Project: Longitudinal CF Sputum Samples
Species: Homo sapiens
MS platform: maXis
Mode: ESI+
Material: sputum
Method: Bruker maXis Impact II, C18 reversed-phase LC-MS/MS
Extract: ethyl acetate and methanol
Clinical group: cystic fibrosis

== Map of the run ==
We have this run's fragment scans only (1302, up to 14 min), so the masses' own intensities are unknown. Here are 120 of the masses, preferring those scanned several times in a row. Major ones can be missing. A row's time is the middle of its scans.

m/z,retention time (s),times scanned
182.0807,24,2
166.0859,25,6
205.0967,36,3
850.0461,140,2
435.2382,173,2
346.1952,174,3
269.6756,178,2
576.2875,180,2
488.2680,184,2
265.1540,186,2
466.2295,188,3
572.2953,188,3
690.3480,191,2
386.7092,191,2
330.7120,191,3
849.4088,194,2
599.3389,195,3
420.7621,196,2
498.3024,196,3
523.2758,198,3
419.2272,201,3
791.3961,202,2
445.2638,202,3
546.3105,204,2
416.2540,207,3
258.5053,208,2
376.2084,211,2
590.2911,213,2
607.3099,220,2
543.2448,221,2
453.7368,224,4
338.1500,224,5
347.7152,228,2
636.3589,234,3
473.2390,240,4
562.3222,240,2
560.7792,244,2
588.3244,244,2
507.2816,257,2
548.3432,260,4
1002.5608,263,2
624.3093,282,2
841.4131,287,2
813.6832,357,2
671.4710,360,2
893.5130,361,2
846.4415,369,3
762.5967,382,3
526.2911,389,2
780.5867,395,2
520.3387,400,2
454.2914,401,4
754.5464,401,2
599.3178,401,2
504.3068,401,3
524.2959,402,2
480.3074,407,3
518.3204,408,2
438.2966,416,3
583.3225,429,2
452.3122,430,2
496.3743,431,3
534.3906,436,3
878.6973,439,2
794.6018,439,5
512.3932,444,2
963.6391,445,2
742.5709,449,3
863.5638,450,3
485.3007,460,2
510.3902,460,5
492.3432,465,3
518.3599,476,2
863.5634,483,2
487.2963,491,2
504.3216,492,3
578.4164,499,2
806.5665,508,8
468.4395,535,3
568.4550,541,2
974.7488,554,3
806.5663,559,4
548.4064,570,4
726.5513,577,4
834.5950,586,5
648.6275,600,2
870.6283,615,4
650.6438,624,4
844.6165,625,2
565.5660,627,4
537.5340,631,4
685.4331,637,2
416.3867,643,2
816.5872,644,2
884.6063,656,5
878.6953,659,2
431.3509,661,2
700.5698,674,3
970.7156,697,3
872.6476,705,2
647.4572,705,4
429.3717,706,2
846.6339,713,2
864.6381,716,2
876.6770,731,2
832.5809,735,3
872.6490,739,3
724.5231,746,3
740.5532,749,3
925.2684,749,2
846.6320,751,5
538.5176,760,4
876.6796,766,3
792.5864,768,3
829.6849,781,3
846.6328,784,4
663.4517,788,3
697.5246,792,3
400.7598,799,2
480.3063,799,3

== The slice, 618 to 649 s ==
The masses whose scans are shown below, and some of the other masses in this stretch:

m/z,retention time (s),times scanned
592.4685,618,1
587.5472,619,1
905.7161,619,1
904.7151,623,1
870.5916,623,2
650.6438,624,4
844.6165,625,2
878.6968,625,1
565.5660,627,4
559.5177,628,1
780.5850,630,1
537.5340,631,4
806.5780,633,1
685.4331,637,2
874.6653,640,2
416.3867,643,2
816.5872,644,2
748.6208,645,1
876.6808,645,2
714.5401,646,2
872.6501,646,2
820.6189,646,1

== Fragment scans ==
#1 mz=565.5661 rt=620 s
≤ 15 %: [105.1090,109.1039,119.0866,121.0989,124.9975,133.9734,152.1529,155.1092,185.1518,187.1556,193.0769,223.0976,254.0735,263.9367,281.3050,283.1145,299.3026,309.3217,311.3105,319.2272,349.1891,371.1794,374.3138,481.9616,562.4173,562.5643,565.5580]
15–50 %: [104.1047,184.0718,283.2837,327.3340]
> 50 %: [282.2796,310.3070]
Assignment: Tentative composition C36H73N2O2+. Much of the strong signal is not assigned to this ion.

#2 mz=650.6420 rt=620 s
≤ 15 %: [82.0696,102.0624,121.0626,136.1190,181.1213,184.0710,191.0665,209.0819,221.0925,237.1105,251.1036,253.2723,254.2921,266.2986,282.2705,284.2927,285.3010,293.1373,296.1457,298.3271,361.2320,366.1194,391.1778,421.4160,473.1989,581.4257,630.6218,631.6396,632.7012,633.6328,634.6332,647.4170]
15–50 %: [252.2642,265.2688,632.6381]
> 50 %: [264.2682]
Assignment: Probably Cer 42:1;O2, C42H83NO3, as [M+H]+. Confidence 0.74.
Peak formulas, by exact mass: 181.1213 C11H17O2+; 264.2682 C18H34N+

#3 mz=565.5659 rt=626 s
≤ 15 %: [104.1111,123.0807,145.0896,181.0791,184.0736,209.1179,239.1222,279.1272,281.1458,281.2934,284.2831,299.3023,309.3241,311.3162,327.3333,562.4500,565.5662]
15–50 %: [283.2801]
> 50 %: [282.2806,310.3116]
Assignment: Ion formula C36H73N2O2+; adduct and structure open. This scan alone may not settle the call.

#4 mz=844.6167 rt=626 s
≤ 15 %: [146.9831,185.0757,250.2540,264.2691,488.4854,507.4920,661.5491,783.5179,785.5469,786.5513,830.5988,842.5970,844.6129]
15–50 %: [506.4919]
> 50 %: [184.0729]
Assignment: Tentative composition C48H88NNaO7P+. Confidence 0.89. Likely class: Glycerophospholipids.
Peak formulas, by exact mass: 146.9831 C4H4O4P+; 506.4919 C33H64NO2+; 507.4920 C37H63+; 830.5988 C47H86NNaO7P+ loss of CH2; 844.6129 C48H88NNaO7P+ (precursor)

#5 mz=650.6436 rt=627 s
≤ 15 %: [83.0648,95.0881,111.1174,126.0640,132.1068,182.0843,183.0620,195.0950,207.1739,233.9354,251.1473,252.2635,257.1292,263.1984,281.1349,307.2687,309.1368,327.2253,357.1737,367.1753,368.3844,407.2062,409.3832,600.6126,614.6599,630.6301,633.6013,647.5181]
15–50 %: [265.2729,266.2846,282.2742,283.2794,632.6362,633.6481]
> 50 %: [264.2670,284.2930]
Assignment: Ion C42H84NO3+, likely [M+H]+ of C42H83NO3; structure open. Confidence 0.80. Likely class: Sphingolipids.
Peak formulas, by exact mass: 111.1174 C8H15+; 207.1739 C14H23O+; 264.2670 C18H34N+; 266.2846 C18H36N+; 284.2930 C18H38NO+

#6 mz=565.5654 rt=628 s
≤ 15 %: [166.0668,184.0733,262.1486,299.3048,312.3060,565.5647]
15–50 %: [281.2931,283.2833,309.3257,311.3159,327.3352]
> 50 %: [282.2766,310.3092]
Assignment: Ion formula C36H73N2O2+; adduct and structure open. This scan alone may not settle the call.

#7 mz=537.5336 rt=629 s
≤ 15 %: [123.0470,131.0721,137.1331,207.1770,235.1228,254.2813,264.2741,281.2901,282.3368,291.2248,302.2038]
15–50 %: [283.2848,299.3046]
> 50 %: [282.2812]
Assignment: Tentative composition C34H69N2O2+.

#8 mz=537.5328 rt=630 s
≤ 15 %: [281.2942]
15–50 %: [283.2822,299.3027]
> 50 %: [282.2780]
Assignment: Ion C34H69N2O2+, likely [M+H]+ of C34H68N2O2; structure open. This scan alone may not settle the call. Confidence 0.90.
Peak formulas, by exact mass: 281.2942 C18H37N2+; 282.2780 C18H36NO+
Possible structures for C34H68N2O2 [M+H]+ (probability): N-[2-(hexadecanoylamino)ethyl]hexadecanamide, CCCCCCCCCCCCCCCC(=O)NCCNC(=O)CCCCCCCCCCCCCCC 0.45; something else 0.55

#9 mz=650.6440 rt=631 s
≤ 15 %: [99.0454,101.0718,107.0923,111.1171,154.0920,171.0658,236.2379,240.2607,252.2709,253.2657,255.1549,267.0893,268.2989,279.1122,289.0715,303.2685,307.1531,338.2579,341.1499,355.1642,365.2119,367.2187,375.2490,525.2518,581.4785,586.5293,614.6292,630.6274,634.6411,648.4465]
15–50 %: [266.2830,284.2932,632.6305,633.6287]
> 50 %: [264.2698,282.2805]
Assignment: Ion formula C42H84NO3+; adduct and structure open.

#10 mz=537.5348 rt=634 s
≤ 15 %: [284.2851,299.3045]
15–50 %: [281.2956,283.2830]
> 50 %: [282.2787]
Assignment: [M+H]+ of C34H68N2O2; a weak lead is N-[2-(hexadecanoylamino)ethyl]hexadecanamide, CCCCCCCCCCCCCCCC(=O)NCCNC(=O)CCCCCCCCCCCCCCC or something close to it. Confidence 0.67. Likely class: Fatty Acyls.
Peak formulas, by exact mass: 282.2787 C18H36NO+; 299.3045 C18H39N2O+

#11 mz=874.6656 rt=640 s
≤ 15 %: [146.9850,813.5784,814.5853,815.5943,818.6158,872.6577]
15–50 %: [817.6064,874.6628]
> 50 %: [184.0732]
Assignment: Probably PC O-44:7, C52H92NO7P, as [M+H]+. This scan alone may not settle the call. Confidence 0.71.
Peak formulas, by exact mass: 815.5943 C49H84O7P+ loss of C3H9N; 817.6064 C49H86O7P+ loss of C3H7N

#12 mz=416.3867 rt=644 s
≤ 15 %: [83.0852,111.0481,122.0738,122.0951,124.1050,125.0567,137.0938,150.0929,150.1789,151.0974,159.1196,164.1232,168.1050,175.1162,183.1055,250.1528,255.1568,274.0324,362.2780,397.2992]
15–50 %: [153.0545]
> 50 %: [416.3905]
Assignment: Fragments with one fitting formula: 153.0545 C8H9O3+, 151.0974 C7H11N4+, 83.0852 C6H11+. Formula: undetermined. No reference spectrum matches.

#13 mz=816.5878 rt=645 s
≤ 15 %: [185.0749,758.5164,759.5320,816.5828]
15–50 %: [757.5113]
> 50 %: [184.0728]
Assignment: Tentative composition C46H84NNaO7P+. Confidence 0.85. Likely class: Glycerophospholipids.
Peak formulas, by exact mass: 757.5113 C43H75NaO7P+ loss of C3H9N; 816.5828 C46H84NNaO7P+ (precursor)

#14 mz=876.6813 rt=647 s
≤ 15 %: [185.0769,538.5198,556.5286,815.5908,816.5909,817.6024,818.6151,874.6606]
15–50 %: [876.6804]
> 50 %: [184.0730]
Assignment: Ion C52H95NO7P+, likely [M+H]+ of C52H94NO7P; structure open. Confidence 0.84.
Peak formulas, by exact mass: 538.5198 C34H68NO3+; 556.5286 C34H70NO4+; 876.6804 C52H95NO7P+ (precursor)

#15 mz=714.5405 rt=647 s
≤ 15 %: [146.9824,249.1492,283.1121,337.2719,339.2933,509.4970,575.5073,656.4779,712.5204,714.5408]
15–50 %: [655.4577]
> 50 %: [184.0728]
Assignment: Tentatively the lipid PC O-32:3 (C40H76NO7P, [M+H]+). Confidence 0.58.
Peak formulas, by exact mass: 337.2719 C21H37O3+; 656.4779 C37H69O7P+•; 714.5408 C40H77NO7P+ (precursor)

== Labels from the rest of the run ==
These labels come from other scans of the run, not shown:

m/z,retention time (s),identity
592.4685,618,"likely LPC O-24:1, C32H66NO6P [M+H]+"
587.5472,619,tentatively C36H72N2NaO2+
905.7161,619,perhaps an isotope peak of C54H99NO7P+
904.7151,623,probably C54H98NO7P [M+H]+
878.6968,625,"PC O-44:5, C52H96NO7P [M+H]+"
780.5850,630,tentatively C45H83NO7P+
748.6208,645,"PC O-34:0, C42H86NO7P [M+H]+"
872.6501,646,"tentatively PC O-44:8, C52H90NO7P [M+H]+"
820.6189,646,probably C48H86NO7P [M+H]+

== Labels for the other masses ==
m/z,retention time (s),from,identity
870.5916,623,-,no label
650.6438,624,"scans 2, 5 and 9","likely Cer 42:1;O2, C42H83NO3 [M+H]+"
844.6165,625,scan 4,tentatively C48H88NNaO7P+
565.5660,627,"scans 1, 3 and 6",tentatively C36H73N2O2+ (the spectrum may be mixed)
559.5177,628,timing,"probably [M+Na]+ of the molecule that gives 537.5340 (tentatively N-[2-(hexadecanoylamino)ethyl]hexadecanamide or an isomer), usually a lab contaminant"
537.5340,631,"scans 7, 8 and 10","tentatively N-[2-(hexadecanoylamino)ethyl]hexadecanamide or an isomer, C34H68N2O2 [M+H]+, usually a lab contaminant"
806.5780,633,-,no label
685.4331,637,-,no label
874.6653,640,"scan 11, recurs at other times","likely PC O-44:7, C52H92NO7P [M+H]+ (perhaps background, or a peak's tail)"
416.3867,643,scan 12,no label
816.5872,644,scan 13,tentatively C46H84NNaO7P+
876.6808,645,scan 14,probably C52H94NO7P [M+H]+
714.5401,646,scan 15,"tentatively PC O-32:3, C40H76NO7P [M+H]+"

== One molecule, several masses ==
- At 631 s, 2 masses probably come from one molecule, tentatively N-[2-(hexadecanoylamino)ethyl]hexadecanamide or an isomer (C34H68N2O2), usually a lab contaminant: 537.5340 [M+H]+ and 559.5177 [M+Na]+.